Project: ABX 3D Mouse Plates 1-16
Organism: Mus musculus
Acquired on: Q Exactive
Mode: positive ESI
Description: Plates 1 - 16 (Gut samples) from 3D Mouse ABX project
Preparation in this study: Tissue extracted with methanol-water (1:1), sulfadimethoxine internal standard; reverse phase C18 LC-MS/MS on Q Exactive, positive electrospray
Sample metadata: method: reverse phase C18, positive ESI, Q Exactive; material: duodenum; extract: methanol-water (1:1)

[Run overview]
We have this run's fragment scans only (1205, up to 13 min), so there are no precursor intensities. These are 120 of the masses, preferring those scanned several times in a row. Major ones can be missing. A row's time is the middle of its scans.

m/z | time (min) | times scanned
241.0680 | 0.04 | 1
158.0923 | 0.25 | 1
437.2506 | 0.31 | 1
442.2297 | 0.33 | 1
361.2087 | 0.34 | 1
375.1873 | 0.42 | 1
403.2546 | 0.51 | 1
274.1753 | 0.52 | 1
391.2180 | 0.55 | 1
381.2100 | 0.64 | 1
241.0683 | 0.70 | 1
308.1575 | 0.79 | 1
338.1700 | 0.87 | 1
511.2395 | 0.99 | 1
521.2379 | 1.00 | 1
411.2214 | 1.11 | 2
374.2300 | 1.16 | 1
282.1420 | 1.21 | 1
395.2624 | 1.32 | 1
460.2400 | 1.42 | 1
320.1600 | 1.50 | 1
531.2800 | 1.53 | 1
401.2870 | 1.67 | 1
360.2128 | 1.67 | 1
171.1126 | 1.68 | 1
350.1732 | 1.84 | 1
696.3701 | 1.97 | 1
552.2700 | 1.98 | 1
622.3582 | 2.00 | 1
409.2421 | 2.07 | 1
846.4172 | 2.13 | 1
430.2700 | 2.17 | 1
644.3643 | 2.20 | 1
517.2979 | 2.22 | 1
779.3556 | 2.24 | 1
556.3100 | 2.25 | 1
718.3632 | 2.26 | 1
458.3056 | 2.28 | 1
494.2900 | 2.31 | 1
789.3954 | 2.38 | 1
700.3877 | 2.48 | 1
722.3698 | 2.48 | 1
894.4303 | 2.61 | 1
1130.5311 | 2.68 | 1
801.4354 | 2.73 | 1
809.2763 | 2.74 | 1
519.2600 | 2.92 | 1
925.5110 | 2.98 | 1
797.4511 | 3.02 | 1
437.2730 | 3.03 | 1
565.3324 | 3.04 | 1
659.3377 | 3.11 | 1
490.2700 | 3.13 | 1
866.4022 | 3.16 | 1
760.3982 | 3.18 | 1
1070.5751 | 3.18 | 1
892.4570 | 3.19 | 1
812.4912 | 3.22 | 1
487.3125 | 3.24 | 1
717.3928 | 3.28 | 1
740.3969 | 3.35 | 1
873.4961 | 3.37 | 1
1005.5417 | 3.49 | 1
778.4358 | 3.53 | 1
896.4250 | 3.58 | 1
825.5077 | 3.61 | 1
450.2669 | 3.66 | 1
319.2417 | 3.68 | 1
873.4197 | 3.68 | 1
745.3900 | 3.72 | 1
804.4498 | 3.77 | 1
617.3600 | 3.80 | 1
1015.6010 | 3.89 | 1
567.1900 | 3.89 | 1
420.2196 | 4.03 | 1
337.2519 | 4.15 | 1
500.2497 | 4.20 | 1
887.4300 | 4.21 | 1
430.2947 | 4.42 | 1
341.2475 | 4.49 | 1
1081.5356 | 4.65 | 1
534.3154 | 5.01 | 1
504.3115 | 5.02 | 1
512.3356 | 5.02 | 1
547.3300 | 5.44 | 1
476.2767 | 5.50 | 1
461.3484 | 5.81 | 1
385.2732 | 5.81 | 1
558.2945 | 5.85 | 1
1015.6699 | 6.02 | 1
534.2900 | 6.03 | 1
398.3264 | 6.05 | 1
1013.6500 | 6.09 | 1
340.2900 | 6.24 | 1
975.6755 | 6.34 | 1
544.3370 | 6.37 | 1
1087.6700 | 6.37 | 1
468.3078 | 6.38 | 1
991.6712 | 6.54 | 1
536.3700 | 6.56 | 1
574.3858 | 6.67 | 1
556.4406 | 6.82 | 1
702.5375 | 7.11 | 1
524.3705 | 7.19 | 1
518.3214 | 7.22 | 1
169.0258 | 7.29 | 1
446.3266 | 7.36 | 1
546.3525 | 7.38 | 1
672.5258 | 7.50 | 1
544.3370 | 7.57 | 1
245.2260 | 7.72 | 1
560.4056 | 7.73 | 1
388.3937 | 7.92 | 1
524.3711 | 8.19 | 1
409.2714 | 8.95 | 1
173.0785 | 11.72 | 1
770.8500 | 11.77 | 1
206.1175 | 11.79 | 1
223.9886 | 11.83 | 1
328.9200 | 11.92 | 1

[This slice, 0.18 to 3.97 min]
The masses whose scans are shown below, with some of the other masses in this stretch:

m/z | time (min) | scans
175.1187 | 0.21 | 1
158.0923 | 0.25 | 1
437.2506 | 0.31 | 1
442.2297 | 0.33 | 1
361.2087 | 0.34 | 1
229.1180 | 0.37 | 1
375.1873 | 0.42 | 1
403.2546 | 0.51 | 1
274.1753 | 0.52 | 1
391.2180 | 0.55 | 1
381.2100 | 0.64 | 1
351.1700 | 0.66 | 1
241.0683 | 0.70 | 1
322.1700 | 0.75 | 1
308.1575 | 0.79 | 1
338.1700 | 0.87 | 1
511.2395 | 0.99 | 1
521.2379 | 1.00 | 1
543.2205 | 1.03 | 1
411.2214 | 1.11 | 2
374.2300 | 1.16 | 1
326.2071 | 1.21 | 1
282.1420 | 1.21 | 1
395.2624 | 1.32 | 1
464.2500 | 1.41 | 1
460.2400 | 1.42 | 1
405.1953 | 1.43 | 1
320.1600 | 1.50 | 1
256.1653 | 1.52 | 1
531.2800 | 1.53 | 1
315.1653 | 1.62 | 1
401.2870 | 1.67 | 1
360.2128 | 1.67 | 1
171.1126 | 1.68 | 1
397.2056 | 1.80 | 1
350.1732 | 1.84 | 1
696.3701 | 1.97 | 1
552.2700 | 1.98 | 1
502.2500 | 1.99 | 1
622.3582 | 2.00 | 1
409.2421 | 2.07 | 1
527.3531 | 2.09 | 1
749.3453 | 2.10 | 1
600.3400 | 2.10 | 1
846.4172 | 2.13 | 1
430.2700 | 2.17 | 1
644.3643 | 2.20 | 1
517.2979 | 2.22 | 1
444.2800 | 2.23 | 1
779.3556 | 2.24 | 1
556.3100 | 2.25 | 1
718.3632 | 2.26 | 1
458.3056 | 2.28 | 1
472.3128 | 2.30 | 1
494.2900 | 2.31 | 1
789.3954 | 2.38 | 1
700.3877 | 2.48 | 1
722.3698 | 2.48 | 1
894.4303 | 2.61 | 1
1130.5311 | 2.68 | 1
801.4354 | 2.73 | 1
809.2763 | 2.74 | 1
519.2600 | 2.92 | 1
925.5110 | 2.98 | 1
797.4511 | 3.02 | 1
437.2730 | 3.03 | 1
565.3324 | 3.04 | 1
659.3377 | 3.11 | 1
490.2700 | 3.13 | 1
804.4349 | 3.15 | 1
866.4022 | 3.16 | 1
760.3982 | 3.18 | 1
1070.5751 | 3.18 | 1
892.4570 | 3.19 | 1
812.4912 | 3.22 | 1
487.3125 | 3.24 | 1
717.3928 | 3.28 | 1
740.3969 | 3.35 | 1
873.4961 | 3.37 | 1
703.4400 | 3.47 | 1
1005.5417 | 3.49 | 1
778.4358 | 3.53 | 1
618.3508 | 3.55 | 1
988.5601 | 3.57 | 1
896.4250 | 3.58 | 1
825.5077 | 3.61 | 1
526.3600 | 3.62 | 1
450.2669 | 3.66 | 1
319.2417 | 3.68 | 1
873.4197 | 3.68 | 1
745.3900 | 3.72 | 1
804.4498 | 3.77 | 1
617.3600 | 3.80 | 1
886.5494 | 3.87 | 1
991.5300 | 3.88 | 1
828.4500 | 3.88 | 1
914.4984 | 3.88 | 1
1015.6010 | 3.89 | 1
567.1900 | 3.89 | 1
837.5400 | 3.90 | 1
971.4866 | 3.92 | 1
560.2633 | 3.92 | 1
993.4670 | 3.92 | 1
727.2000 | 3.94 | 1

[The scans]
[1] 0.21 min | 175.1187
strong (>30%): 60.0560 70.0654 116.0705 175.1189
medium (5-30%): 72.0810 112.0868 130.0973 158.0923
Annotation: Level 2: Arginine | C6H14N4O2 | [M+H]+ | N=C(N)NCCCC(N)C(=O)O. Class: Organic acids and derivatives / Carboxylic acids and derivatives.
Fragment ions:
- 70.0654 = C4H8N+
- 72.0810 = C4H10N+
- 112.0868 = C5H10N3+ loss of CH5NO2
- 116.0705 = C5H10NO2+ (piece *CCCC(N)C(=O)O)
- 130.0973 = C5H12N3O+ loss of CH3NO
- 158.0923 = C6H12N3O2+ loss of NH3
- 175.1189 = C6H15N4O2+ (precursor)

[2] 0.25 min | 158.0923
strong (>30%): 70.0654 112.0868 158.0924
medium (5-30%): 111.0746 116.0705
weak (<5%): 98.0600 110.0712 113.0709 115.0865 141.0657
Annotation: Appears at about the same time as scan 1, and together they fit one molecule, C6H14N4O2, as [M+H]+ there and [M+H-NH3]+ here. The ion is then C6H12N3O2+.
Fragment ions:
- 70.0654 = C4H8N+ loss of C2H4N2O2
- 98.0600 = C5H8NO+ loss of CH4N2O
- 110.0712 = C5H8N3+ loss of CH4O2
- 112.0868 = C5H10N3+ loss of CH2O2
- 113.0709 = C5H9N2O+ loss of CH3NO
- 115.0865 = C5H11N2O+ loss of HNCO
- 116.0705 = C5H10NO2+ loss of CH2N2
- 141.0657 = C6H9N2O2+ loss of NH3
- 158.0924 = C6H12N3O2+ (precursor)

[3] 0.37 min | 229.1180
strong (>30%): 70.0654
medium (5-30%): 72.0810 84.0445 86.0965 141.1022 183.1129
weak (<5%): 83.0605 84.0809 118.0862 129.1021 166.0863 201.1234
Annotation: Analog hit: H-Pro-Val-OH | CC(C)C(NC(=O)C1CCCN1)C(=O)O | [M+H]+ | delta +13.9793 | +O -H2. Formula C10H16N2O4, [M+H]+. Suggests CH2 oxidized to a carbonyl. The scaffold is a hypothesis.
Fragment ions:
- 70.0654 = C4H8N+
- 72.0810 = C4H10N+
- 84.0445 = C4H6NO+
- 84.0809 = C5H10N+
- 86.0965 = C5H12N+
- 118.0862 = C5H12NO2+
- 183.1129 = C9H15N2O2+ loss of CH2O2
- 201.1234 = C9H17N2O3+ loss of CO

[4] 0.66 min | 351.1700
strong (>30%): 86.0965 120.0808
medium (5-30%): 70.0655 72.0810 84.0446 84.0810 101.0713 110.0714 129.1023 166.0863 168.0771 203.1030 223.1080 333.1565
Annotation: Formula C21H22N2O3 ([M+H]+), rings plus double bonds: 12. No structure assigned.
Fragment ions:
- 70.0655 = C4H8N+
- 72.0810 = C4H10N+
- 84.0446 = C4H6NO+
- 84.0810 = C5H10N+
- 86.0965 = C5H12N+
- 101.0713 = C4H9N2O+
- 120.0808 = C8H10N+
- 166.0863 = C9H12NO2+
- 223.1080 = C11H15N2O3+

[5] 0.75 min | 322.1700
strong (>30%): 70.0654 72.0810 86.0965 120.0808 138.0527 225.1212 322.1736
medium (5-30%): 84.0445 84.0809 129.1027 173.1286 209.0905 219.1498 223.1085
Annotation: By mass alone: 120.0808 C8H10N+, 86.0965 C5H12N+, 84.0809 C5H10N+, 84.0445 C4H6NO+, 72.0810 C4H10N+, 70.0654 C4H8N+. Commonly read as 120.0808 (phenylalanine immonium), 86.0965 (leucine or isoleucine immonium), 84.0809 (lysine or pipecolate immonium), though other structures fit. Formula: undetermined. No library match.

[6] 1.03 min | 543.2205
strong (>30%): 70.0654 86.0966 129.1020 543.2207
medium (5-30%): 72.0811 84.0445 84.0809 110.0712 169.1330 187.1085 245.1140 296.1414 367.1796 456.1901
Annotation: Best ion formula, uncertain: C20H36N6NaO8S+. This ion alone may not settle the call. (p = 0.59).
Fragment ions:
- 70.0654 = C4H8N+
- 72.0811 = C4H10N+
- 84.0445 = C4H6NO+
- 84.0809 = C5H10N+
- 86.0966 = C5H12N+
- 110.0712 = C5H8N3+
- 169.1330 = C9H17N2O+
- 543.2207 = C20H36N6NaO8S+ (precursor)

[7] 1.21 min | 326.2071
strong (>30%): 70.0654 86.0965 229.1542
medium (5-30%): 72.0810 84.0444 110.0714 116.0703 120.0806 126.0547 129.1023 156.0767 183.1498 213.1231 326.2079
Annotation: Likely formula C16H27N3O4 ([M+H]+, ion C16H28N3O4+). (p = 0.94).
Possible structures for C16H27N3O4 [M+H]+ (probability):
- Pro-Ile-Pro, CCC(C)C(NC(=O)C1CCCN1)C(=O)N1CCCC1C(=O)O 15%
- Ile-Pro-Pro, CCC(C)C(N)C(=O)N1CCCC1C(=O)N1CCCC1C(=O)O 8%
- Pro-Leu-Pro, CC(C)CC(NC(=O)C1CCCN1)C(=O)N1CCCC1C(=O)O 7%
- something else 70%
Fragment ions:
- 70.0654 = C4H8N+
- 72.0810 = C4H10N+
- 84.0444 = C4H6NO+
- 86.0965 = C5H12N+
- 110.0714 = C5H8N3+
- 116.0703 = C5H10NO2+
- 120.0806 = C8H10N+
- 126.0547 = C6H8NO2+
- 156.0767 = C6H10N3O2+
- 183.1498 = C10H19N2O+
- 213.1231 = C10H17N2O3+
- 229.1542 = C11H21N2O3+ loss of C5H7NO
- 326.2079 = C16H28N3O4+ (precursor)

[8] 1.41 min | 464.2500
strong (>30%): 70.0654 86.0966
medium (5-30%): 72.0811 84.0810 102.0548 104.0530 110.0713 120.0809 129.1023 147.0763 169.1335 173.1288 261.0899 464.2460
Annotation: Best ion formula, uncertain: C22H34N5O6+. This ion alone may not settle the call. (p = 0.67).
Fragment ions:
- 70.0654 = C4H8N+
- 72.0811 = C4H10N+
- 84.0810 = C5H10N+
- 86.0966 = C5H12N+
- 102.0548 = C4H8NO2+
- 110.0713 = C5H8N3+
- 120.0809 = C8H10N+
- 147.0763 = C5H11N2O3+
- 169.1335 = C9H17N2O+
- 173.1288 = C8H17N2O2+
- 464.2460 = C22H34N5O6+ (precursor)

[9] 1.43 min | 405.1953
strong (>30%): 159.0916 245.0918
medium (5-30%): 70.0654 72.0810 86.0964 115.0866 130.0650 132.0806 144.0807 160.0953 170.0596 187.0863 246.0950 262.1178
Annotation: [M+H]+ of C20H28N4O3S; a weak lead is CNC(=O)C(Cc1c[nH]c2ccccc12)NC(=O)C(CC(C)C)NC(=O)CS or something close to it. (p = 0.50).
Possible structures for C20H28N4O3S [M+H]+ (probability):
- CNC(=O)C(Cc1c[nH]c2ccccc12)NC(=O)C(CC(C)C)NC(=O)CS 40%
- something else 60%
Fragment ions:
- 70.0654 = C4H8N+
- 72.0810 = C4H10N+
- 86.0964 = C5H12N+
- 115.0866 = C5H11N2O+
- 130.0650 = C9H8N+
- 132.0806 = C9H10N+
- 144.0807 = C10H10N+
- 159.0916 = C10H11N2+
- 187.0863 = C11H11N2O+
- 245.0918 = C13H13N2O3+
- 262.1178 = C13H16N3O3+

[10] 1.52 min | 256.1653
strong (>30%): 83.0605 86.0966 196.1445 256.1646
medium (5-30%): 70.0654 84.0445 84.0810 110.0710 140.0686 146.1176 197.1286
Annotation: Ion formula C12H22N3O3+; adduct and structure open. This ion alone may not settle the call. (p = 0.91).
Fragment ions:
- 70.0654 = C4H8N+
- 83.0605 = C4H7N2+
- 84.0445 = C4H6NO+
- 84.0810 = C5H10N+
- 86.0966 = C5H12N+
- 110.0710 = C5H8N3+
- 146.1176 = C7H16NO2+
- 196.1445 = C10H18N3O+ loss of C2H4O2
- 197.1286 = C10H17N2O2+ loss of C2H5NO
- 256.1646 = C12H22N3O3+ (precursor)

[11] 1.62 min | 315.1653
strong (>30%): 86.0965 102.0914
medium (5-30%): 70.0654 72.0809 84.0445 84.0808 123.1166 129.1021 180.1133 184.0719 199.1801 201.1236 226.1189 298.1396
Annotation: Ion formula C13H23N4O5+; adduct and structure open. (p = 0.91).
Fragment ions:
- 70.0654 = C4H8N+
- 72.0809 = C4H10N+
- 84.0445 = C4H6NO+
- 84.0808 = C5H10N+
- 86.0965 = C5H12N+
- 102.0914 = C5H12NO+
- 123.1166 = C9H15+
- 180.1133 = C9H14N3O+
- 184.0719 = C7H10N3O3+
- 199.1801 = C11H23N2O+
- 201.1236 = C9H17N2O3+
- 226.1189 = C10H16N3O3+ loss of C3H7NO2
- 298.1396 = C13H20N3O5+ loss of NH3

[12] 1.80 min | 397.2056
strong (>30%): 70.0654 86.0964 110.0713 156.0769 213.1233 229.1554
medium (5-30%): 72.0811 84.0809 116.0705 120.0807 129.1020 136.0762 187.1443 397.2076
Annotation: Likely formula C16H30N4O6 ([M+Na]+, ion C16H30N4NaO6+). This ion alone may not settle the call. (p = 0.91).
Fragment ions:
- 70.0654 = C4H8N+
- 72.0811 = C4H10N+
- 84.0809 = C5H10N+
- 86.0964 = C5H12N+
- 110.0713 = C5H8N3+
- 116.0705 = C5H10NO2+
- 120.0807 = C8H10N+
- 136.0762 = C8H10NO+
- 156.0769 = C6H10N3O2+
- 187.1443 = C9H19N2O2+
- 213.1233 = C10H17N2O3+
- 397.2076 = C16H30N4NaO6+ (precursor)

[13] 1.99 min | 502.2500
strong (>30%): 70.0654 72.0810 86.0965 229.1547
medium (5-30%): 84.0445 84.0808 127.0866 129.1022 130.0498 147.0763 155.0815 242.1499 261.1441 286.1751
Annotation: Likely formula C21H35N5O9 ([M+H]+, ion C21H36N5O9+). (p = 0.91). Likely class: Polypeptides.
Fragment ions:
- 70.0654 = C4H8N+
- 72.0810 = C4H10N+
- 84.0445 = C4H6NO+
- 84.0808 = C5H10N+
- 86.0965 = C5H12N+
- 127.0866 = C6H11N2O+
- 130.0498 = C5H8NO3+
- 147.0763 = C5H11N2O3+
- 155.0815 = C7H11N2O2+
- 229.1547 = C11H21N2O3+
- 242.1499 = C11H20N3O3+
- 261.1441 = C11H21N2O5+
- 286.1751 = C13H24N3O4+

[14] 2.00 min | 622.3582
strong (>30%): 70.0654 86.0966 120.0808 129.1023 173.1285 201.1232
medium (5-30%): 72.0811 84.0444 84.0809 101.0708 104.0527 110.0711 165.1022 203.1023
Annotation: Likely formula C29H47N7O8 ([M+H]+, ion C29H48N7O8+). (p = 0.92). Likely class: Polypeptides.
Possible structures for C29H47N7O8 [M+H]+ (probability):
- CCC(C)C(NC(=O)C(N)CO)C(=O)NC(Cc1ccccc1)C(=O)NC(CCC(N)=O)C(=O)NC(CCCCN)C(=O)O (in silico) 19%
- something else 81%
Fragment ions:
- 70.0654 = C4H8N+
- 72.0811 = C4H10N+
- 84.0444 = C4H6NO+
- 84.0809 = C5H10N+
- 86.0966 = C5H12N+
- 101.0708 = C4H9N2O+
- 110.0711 = C5H8N3+
- 120.0808 = C8H10N+
- 165.1022 = C9H13N2O+
- 173.1285 = C8H17N2O2+
- 201.1232 = C9H17N2O3+
- 203.1023 = C8H15N2O4+

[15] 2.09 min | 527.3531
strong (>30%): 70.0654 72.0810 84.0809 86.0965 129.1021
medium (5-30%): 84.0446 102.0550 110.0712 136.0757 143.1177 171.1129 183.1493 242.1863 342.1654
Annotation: By mass alone: 171.1129 C8H15N2O2+, 143.1177 C7H15N2O+, 136.0757 C8H10NO+, 110.0712 C5H8N3+, 102.0550 C4H8NO2+, 86.0965 C5H12N+, 84.0809 C5H10N+, 84.0446 C4H6NO+, 72.0810 C4H10N+, 70.0654 C4H8N+. Commonly read as 110.0712 (histidine immonium), 86.0965 (leucine or isoleucine immonium), 84.0809 (lysine or pipecolate immonium), though other structures fit. Formula: undetermined. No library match.

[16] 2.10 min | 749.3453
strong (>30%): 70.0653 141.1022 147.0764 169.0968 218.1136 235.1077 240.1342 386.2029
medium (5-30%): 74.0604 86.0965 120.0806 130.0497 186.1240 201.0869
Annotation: Likely formula C33H48N8O12 ([M+H]+, ion C33H49N8O12+). (p = 0.87). Likely class: Polypeptides.
Possible structures for C33H48N8O12 [M+H]+ (probability):
- CC(NC(=O)C(C)NC(=O)C1CCCN1C(=O)C(NC(=O)C(Cc1ccccc1)NC(=O)C(N)CC(=O)O)C(C)O)C(=O)NC(CCC(N)=O)C(=O)O (in silico) 19%
- something else 81%
Fragment ions:
- 70.0653 = C4H8N+
- 74.0604 = C3H8NO+
- 86.0965 = C5H12N+
- 120.0806 = C8H10N+
- 130.0497 = C5H8NO3+
- 141.1022 = C7H13N2O+
- 147.0764 = C5H11N2O3+
- 169.0968 = C8H13N2O2+
- 186.1240 = C8H16N3O2+
- 201.0869 = C8H13N2O4+
- 218.1136 = C8H16N3O4+
- 235.1077 = C12H15N2O3+
- 240.1342 = C11H18N3O3+

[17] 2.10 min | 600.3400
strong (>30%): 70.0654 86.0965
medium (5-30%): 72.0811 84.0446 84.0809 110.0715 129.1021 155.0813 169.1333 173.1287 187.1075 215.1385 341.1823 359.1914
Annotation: By mass alone: 173.1287 C8H17N2O2+, 155.0813 C7H11N2O2+, 110.0715 C5H8N3+, 86.0965 C5H12N+, 84.0809 C5H10N+, 84.0446 C4H6NO+, 72.0811 C4H10N+, 70.0654 C4H8N+. Commonly read as 110.0715 (histidine immonium), 86.0965 (leucine or isoleucine immonium), 84.0809 (lysine or pipecolate immonium), though other structures fit. Formula: undetermined. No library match.

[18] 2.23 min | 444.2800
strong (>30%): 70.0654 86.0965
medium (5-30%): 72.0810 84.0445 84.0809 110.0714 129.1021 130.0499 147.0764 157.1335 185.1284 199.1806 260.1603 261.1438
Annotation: By mass alone: 157.1335 C8H17N2O+, 147.0764 C5H11N2O3+, 130.0499 C5H8NO3+, 110.0714 C5H8N3+, 86.0965 C5H12N+, 84.0809 C5H10N+, 84.0445 C4H6NO+, 72.0810 C4H10N+, 70.0654 C4H8N+. Commonly read as 86.0965 (leucine or isoleucine immonium), 84.0809 (lysine or pipecolate immonium), 70.0654 (proline immonium), though other structures fit. Formula: undetermined. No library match.

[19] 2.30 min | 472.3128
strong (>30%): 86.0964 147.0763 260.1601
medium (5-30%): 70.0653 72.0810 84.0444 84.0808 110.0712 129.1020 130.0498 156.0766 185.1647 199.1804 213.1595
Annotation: Likely formula C22H41N5O6 ([M+H]+, ion C22H42N5O6+). (p = 0.96).
Fragment ions:
- 70.0653 = C4H8N+
- 72.0810 = C4H10N+
- 84.0444 = C4H6NO+
- 84.0808 = C5H10N+
- 86.0964 = C5H12N+
- 110.0712 = C5H8N3+
- 130.0498 = C5H8NO3+
- 147.0763 = C5H11N2O3+
- 156.0766 = C6H10N3O2+
- 185.1647 = C10H21N2O+
- 199.1804 = C11H23N2O+
- 213.1595 = C11H21N2O2+
- 260.1601 = C11H22N3O4+

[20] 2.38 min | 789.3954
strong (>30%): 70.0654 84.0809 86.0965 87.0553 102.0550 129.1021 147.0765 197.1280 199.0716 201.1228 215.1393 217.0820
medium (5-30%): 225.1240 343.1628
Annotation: Likely formula C33H56N8O14 ([M+H]+, ion C33H57N8O14+). (p = 0.92). Likely class: Polypeptides.
Fragment ions:
- 70.0654 = C4H8N+
- 84.0809 = C5H10N+
- 86.0965 = C5H12N+
- 87.0553 = C3H7N2O+
- 102.0550 = C4H8NO2+
- 147.0765 = C5H11N2O3+
- 197.1280 = C10H17N2O2+
- 199.0716 = C8H11N2O4+
- 201.1228 = C9H17N2O3+
- 215.1393 = C10H19N2O3+
- 217.0820 = C8H13N2O5+
- 225.1240 = C11H17N2O3+
- 343.1628 = C15H19N8O2+

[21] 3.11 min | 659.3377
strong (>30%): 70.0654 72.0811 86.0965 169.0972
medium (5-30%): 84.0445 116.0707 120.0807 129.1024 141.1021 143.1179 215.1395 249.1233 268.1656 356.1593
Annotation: Likely formula C32H46N6O9 ([M+H]+, ion C32H47N6O9+). (p = 0.94).
Fragment ions:
- 70.0654 = C4H8N+
- 72.0811 = C4H10N+
- 84.0445 = C4H6NO+
- 86.0965 = C5H12N+
- 116.0707 = C5H10NO2+
- 120.0807 = C8H10N+
- 141.1021 = C7H13N2O+
- 143.1179 = C7H15N2O+
- 169.0972 = C8H13N2O2+
- 215.1395 = C10H19N2O3+
- 249.1233 = C13H17N2O3+
- 268.1656 = C13H22N3O3+

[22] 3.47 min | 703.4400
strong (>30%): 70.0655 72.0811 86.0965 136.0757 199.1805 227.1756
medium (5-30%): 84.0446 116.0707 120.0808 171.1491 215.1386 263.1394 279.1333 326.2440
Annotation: Likely formula C36H58N6O8 ([M+H]+, ion C36H59N6O8+). (p = 0.92). Likely class: Carboxylic acids and derivatives.
Possible structures for C36H58N6O8 [M+H]+ (probability):
- CC(C)CC(N)C(=O)NC(CC(C)C)C(=O)NC(C(=O)NC(C(=O)NC(Cc1ccc(O)cc1)C(=O)N1CCCC1C(=O)O)C(C)C)C(C)C (in silico) 14%
- something else 86%
Fragment ions:
- 70.0655 = C4H8N+
- 72.0811 = C4H10N+
- 84.0446 = C4H6NO+
- 86.0965 = C5H12N+
- 116.0707 = C5H10NO2+
- 120.0808 = C8H10N+
- 136.0757 = C8H10NO+
- 171.1491 = C9H19N2O+
- 199.1805 = C11H23N2O+
- 215.1386 = C10H19N2O3+
- 227.1756 = C12H23N2O2+
- 263.1394 = C14H19N2O3+
- 279.1333 = C14H19N2O4+
- 326.2440 = C17H32N3O3+

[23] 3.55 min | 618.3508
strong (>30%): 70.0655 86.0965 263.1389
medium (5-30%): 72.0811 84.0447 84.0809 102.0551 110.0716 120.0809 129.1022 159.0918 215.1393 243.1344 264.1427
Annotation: Ion formula C31H48N5O8+; adduct and structure open. (p = 0.97).
Fragment ions:
- 70.0655 = C4H8N+
- 72.0811 = C4H10N+
- 84.0447 = C4H6NO+
- 84.0809 = C5H10N+
- 86.0965 = C5H12N+
- 102.0551 = C4H8NO2+
- 110.0716 = C5H8N3+
- 120.0809 = C8H10N+
- 159.0918 = C10H11N2+
- 215.1393 = C10H19N2O3+
- 243.1344 = C11H19N2O4+
- 263.1389 = C14H19N2O3+

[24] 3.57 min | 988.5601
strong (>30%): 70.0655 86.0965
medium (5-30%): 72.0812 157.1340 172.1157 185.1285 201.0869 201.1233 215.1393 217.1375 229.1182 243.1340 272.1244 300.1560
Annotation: By mass alone: 157.1340 C8H17N2O+, 86.0965 C5H12N+, 72.0812 C4H10N+, 70.0655 C4H8N+. Commonly read as 86.0965 (leucine or isoleucine immonium), 70.0655 (proline immonium), though other structures fit. Formula: undetermined. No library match.

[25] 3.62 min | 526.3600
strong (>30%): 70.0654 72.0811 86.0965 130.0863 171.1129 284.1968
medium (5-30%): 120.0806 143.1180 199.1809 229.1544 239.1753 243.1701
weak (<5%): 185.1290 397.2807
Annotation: Likely formula C26H47N5O6 ([M+H]+, ion C26H48N5O6+). (p = 0.73).
Fragment ions:
- 70.0654 = C4H8N+
- 72.0811 = C4H10N+
- 86.0965 = C5H12N+
- 120.0806 = C8H10N+
- 130.0863 = C6H12NO2+
- 143.1180 = C7H15N2O+
- 171.1129 = C8H15N2O2+
- 185.1290 = C9H17N2O2+
- 199.1809 = C11H23N2O+
- 229.1544 = C11H21N2O3+
- 239.1753 = C13H23N2O2+
- 243.1701 = C12H23N2O3+
- 284.1968 = C14H26N3O3+
- 397.2807 = C20H37N4O4+

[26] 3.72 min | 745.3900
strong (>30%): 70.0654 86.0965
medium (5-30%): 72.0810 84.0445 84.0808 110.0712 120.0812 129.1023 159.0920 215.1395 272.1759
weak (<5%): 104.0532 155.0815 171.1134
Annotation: By mass alone: 159.0920 C10H11N2+, 120.0812 C8H10N+, 110.0712 C5H8N3+, 86.0965 C5H12N+, 84.0808 C5H10N+, 84.0445 C4H6NO+, 72.0810 C4H10N+, 70.0654 C4H8N+. Commonly read as 159.0920 (tryptophan immonium), 120.0812 (phenylalanine immonium), 86.0965 (leucine or isoleucine immonium), though other structures fit. Tentative formulas, best first: C39H57N2O12+, score 0.12. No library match.

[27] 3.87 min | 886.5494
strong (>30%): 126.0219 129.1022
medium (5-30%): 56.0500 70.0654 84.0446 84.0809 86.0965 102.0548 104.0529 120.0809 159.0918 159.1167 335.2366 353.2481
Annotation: By mass alone: 159.1167 C12H15+, 159.0918 C10H11N2+, 120.0809 C8H10N+, 102.0548 C4H8NO2+, 86.0965 C5H12N+, 84.0809 C5H10N+, 84.0446 C4H6NO+, 70.0654 C4H8N+, 56.0500 C3H6N+. Commonly read as 159.0918 (tryptophan immonium), 120.0809 (phenylalanine immonium), 86.0965 (leucine or isoleucine immonium), though other structures fit. Formula: undetermined. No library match.

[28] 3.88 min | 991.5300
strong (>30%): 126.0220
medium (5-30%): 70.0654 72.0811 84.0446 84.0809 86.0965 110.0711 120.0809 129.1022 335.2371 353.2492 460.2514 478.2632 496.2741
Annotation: By mass alone: 120.0809 C8H10N+, 110.0711 C5H8N3+, 86.0965 C5H12N+, 84.0809 C5H10N+, 84.0446 C4H6NO+, 72.0811 C4H10N+, 70.0654 C4H8N+. Commonly read as 86.0965 (leucine or isoleucine immonium), 70.0654 (proline immonium), though other structures fit. Formula: undetermined. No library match.

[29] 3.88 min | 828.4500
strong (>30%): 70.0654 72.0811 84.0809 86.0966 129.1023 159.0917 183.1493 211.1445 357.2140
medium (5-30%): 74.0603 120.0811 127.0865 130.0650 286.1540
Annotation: By mass alone: 159.0917 C10H11N2+, 130.0650 C9H8N+, 127.0865 C6H11N2O+, 120.0811 C8H10N+, 86.0966 C5H12N+, 84.0809 C5H10N+, 74.0603 C3H8NO+, 72.0811 C4H10N+, 70.0654 C4H8N+. Commonly read as 159.0917 (tryptophan immonium), 130.0650 (indole methylene), 120.0811 (phenylalanine immonium), though other structures fit. Formula: undetermined. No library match.

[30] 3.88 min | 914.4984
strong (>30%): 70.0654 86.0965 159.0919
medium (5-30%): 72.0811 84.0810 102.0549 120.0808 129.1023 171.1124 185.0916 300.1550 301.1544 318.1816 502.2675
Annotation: Best ion formula, uncertain: C44H68N9O12+. This ion alone may not settle the call. (p = 0.76).
Fragment ions:
- 70.0654 = C4H8N+
- 72.0811 = C4H10N+
- 84.0810 = C5H10N+
- 86.0965 = C5H12N+
- 102.0549 = C4H8NO2+
- 120.0808 = C8H10N+
- 159.0919 = C10H11N2+
- 171.1124 = C8H15N2O2+
- 185.0916 = C8H13N2O3+
- 300.1550 = C13H22N3O5+
- 301.1544 = C17H21N2O3+
- 318.1816 = C17H24N3O3+

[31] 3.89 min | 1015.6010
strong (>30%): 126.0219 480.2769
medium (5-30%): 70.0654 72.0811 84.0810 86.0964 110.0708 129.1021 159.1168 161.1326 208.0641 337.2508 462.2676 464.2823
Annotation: By mass alone: 161.1326 C12H17+, 159.1168 C12H15+, 110.0708 C5H8N3+, 86.0964 C5H12N+, 84.0810 C5H10N+, 72.0811 C4H10N+, 70.0654 C4H8N+. Commonly read as 86.0964 (leucine or isoleucine immonium), 70.0654 (proline immonium), though other structures fit. Formula: undetermined. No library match.

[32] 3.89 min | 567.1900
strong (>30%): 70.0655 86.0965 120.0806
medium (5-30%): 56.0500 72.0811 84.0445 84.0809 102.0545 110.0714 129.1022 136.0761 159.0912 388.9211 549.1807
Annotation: By mass alone: 159.0912 C10H11N2+, 136.0761 C8H10NO+, 120.0806 C8H10N+, 110.0714 C5H8N3+, 102.0545 C4H8NO2+, 86.0965 C5H12N+, 84.0809 C5H10N+, 84.0445 C4H6NO+, 72.0811 C4H10N+, 70.0655 C4H8N+, 56.0500 C3H6N+. Commonly read as 120.0806 (phenylalanine immonium), 110.0714 (histidine immonium), 86.0965 (leucine or isoleucine immonium), though other structures fit. Tentative formulas, best first: C28H31N4O7S+, score 0.18; C19H31N6O14+, score 0.10. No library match.

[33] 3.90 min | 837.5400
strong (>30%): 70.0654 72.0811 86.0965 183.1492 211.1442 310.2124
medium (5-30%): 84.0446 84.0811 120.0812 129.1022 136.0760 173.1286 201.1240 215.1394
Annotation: Best ion formula, uncertain: C41H73N8O10+. (p = 0.69).
Fragment ions:
- 70.0654 = C4H8N+
- 72.0811 = C4H10N+
- 84.0446 = C4H6NO+
- 84.0811 = C5H10N+
- 86.0965 = C5H12N+
- 120.0812 = C8H10N+
- 136.0760 = C8H10NO+
- 173.1286 = C8H17N2O2+
- 183.1492 = C10H19N2O+
- 201.1240 = C9H17N2O3+
- 211.1442 = C11H19N2O2+
- 215.1394 = C10H19N2O3+
- 310.2124 = C16H28N3O3+

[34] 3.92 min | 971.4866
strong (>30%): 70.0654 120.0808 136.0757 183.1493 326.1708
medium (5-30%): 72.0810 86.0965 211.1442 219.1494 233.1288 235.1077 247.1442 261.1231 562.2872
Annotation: Likely formula C50H66N8O12 ([M+H]+, ion C50H67N8O12+). (p = 0.82).
Fragment ions:
- 70.0654 = C4H8N+
- 72.0810 = C4H10N+
- 86.0965 = C5H12N+
- 120.0808 = C8H10N+
- 136.0757 = C8H10NO+
- 183.1493 = C10H19N2O+
- 211.1442 = C11H19N2O2+
- 219.1494 = C13H19N2O+
- 233.1288 = C13H17N2O2+
- 235.1077 = C12H15N2O3+
- 247.1442 = C14H19N2O2+
- 261.1231 = C14H17N2O3+
- 326.1708 = C15H24N3O5+

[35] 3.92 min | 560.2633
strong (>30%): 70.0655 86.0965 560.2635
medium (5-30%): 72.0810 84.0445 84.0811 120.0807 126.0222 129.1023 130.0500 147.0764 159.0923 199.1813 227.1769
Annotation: By mass alone: 159.0923 C10H11N2+, 147.0764 C5H11N2O3+, 130.0500 C5H8NO3+, 120.0807 C8H10N+, 86.0965 C5H12N+, 84.0811 C5H10N+, 84.0445 C4H6NO+, 72.0810 C4H10N+, 70.0655 C4H8N+. Commonly read as 159.0923 (tryptophan immonium), 120.0807 (phenylalanine immonium), 86.0965 (leucine or isoleucine immonium), though other structures fit. Formula: undetermined. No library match.

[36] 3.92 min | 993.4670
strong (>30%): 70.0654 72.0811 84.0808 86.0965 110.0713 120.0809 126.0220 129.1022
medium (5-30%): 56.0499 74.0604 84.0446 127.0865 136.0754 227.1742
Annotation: Comes out with scan 34, and together they fit one molecule, C50H66N8O12, as [M+H]+ there and [M+Na]+ here. So this ion is probably C50H66N8NaO12+.
Fragment ions:
- 56.0499 = C3H6N+
- 70.0654 = C4H8N+
- 72.0811 = C4H10N+
- 74.0604 = C3H8NO+
- 84.0446 = C4H6NO+
- 84.0808 = C5H10N+
- 86.0965 = C5H12N+
- 110.0713 = C5H8N3+
- 120.0809 = C8H10N+
- 127.0865 = C6H11N2O+
- 136.0754 = C8H10NO+

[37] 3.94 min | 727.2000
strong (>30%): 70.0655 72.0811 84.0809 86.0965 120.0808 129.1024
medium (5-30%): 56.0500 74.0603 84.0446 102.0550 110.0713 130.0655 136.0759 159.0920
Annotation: By mass alone: 159.0920 C10H11N2+, 136.0759 C8H10NO+, 130.0655 C9H8N+, 120.0808 C8H10N+, 110.0713 C5H8N3+, 102.0550 C4H8NO2+, 86.0965 C5H12N+, 84.0809 C5H10N+, 84.0446 C4H6NO+, 74.0603 C3H8NO+, 72.0811 C4H10N+, 70.0655 C4H8N+, 56.0500 C3H6N+. Commonly read as 120.0808 (phenylalanine immonium), 110.0713 (histidine immonium), 86.0965 (leucine or isoleucine immonium), though other structures fit. Tentative formulas, best first: C22H39N4O23+, score 0.28. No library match.

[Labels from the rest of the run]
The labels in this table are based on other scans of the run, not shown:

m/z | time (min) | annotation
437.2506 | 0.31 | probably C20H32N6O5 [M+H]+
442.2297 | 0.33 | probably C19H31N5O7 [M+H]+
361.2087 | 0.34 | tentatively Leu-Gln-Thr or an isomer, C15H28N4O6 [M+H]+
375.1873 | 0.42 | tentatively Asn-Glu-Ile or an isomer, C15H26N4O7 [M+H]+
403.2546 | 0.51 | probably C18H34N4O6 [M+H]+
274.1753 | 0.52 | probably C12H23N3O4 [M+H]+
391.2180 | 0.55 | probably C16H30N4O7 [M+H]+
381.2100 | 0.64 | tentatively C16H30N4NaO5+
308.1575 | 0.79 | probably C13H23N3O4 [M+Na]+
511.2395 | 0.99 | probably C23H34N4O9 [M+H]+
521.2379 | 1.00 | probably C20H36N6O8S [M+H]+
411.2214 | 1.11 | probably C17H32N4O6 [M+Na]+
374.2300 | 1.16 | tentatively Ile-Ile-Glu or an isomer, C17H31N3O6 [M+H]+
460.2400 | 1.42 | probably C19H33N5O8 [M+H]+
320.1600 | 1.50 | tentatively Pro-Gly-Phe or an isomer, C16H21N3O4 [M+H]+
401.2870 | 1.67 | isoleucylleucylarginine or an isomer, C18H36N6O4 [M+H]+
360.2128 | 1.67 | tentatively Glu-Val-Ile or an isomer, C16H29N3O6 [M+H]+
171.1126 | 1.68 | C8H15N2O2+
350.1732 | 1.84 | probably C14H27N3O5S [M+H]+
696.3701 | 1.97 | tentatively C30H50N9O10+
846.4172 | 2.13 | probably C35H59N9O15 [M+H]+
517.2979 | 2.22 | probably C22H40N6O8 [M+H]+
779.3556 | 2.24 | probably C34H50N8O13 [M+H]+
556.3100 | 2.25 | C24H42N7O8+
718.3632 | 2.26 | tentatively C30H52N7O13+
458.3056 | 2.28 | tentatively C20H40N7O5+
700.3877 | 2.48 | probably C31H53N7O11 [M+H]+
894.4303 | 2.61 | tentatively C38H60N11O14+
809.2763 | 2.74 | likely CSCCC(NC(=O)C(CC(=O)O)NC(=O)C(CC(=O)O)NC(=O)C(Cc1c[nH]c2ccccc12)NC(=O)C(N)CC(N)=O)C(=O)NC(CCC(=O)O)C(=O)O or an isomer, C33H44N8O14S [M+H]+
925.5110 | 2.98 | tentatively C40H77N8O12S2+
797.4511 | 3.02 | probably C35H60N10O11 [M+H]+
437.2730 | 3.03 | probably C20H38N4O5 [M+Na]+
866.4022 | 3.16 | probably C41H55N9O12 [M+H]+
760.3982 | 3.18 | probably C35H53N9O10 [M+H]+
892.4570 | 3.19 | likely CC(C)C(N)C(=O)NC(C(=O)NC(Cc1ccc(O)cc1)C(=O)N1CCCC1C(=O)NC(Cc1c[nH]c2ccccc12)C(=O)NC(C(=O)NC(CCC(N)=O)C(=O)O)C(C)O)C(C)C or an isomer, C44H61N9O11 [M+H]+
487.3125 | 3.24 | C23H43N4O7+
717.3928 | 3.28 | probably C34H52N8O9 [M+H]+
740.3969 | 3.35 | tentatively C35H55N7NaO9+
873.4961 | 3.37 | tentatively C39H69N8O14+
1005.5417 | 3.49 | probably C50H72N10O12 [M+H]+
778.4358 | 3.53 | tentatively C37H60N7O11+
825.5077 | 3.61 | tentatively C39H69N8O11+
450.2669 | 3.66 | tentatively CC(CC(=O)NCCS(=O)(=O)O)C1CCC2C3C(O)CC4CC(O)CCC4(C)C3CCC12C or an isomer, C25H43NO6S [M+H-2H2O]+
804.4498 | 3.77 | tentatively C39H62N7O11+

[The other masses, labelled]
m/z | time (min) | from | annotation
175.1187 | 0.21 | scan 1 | putatively Arginine, C6H14N4O2 [M+H]+
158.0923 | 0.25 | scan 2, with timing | probably [M+H-NH3]+ of the molecule that gives 175.1187 (putatively Arginine)
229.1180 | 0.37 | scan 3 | probably C10H16N2O4 [M+H]+
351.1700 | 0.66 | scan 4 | probably C21H22N2O3 [M+H]+
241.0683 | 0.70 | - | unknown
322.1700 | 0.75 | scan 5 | unknown
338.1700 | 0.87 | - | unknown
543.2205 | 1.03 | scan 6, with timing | probably [M+Na]+ of the molecule that gives 521.2379 (C20H36N6O8S)
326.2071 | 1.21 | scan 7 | probably C16H27N3O4 [M+H]+
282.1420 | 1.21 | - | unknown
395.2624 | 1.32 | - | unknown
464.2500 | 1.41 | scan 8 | tentatively C22H34N5O6+
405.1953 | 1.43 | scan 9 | tentatively CNC(=O)C(Cc1c[nH]c2ccccc12)NC(=O)C(CC(C)C)NC(=O)CS or an isomer, C20H28N4O3S [M+H]+
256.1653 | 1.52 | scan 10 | probably C12H22N3O3+
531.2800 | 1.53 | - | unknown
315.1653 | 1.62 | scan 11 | C13H23N4O5+
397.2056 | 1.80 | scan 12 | probably C16H30N4O6 [M+Na]+
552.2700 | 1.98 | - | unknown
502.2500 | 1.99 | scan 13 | probably C21H35N5O9 [M+H]+
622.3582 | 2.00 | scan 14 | probably C29H47N7O8 [M+H]+
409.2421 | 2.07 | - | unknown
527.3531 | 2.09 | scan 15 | unknown
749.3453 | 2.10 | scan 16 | probably C33H48N8O12 [M+H]+
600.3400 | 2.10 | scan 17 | unknown
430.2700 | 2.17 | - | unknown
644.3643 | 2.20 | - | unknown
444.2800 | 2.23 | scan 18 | unknown
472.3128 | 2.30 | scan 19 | probably C22H41N5O6 [M+H]+
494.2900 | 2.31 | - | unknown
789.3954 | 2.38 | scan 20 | probably C33H56N8O14 [M+H]+
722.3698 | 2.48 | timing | probably [M+Na]+ of the molecule that gives 700.3877 (C31H53N7O11)
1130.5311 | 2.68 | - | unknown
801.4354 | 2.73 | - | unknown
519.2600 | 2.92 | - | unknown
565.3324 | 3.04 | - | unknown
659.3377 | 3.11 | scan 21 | probably C32H46N6O9 [M+H]+
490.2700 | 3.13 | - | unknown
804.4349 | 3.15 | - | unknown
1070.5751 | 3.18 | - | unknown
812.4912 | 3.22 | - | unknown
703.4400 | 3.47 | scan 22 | probably C36H58N6O8 [M+H]+
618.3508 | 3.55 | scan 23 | C31H48N5O8+
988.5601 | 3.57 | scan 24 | unknown
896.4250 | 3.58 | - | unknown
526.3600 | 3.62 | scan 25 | probably C26H47N5O6 [M+H]+
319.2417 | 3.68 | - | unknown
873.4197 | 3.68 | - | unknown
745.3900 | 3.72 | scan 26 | unknown
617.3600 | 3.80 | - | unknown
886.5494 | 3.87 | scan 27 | unknown
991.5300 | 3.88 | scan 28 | unknown
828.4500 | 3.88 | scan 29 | unknown
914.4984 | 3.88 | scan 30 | tentatively C44H68N9O12+
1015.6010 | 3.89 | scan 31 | unknown
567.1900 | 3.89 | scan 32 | unknown
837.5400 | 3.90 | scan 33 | tentatively C41H73N8O10+
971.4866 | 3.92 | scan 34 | probably C50H66N8O12 [M+H]+
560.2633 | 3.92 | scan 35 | unknown
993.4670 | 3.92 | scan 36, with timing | probably [M+Na]+ of the molecule that gives 971.4866 (C50H66N8O12)
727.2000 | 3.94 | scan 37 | unknown

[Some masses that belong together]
- At 0.21 min, 2 masses probably come from one molecule, putatively Arginine (C6H14N4O2): 175.1187 [M+H]+ and 158.0923 [M+H-NH3]+.
- At 1.00 min, 2 masses probably come from one molecule, C20H36N6O8S: 521.2379 [M+H]+ and 543.2205 [M+Na]+.
- At 2.48 min, 2 masses probably come from one molecule, C31H53N7O11: 700.3877 [M+H]+ and 722.3698 [M+Na]+.
- At 3.92 min, 2 masses probably come from one molecule, C50H66N8O12: 971.4866 [M+H]+ and 993.4670 [M+Na]+.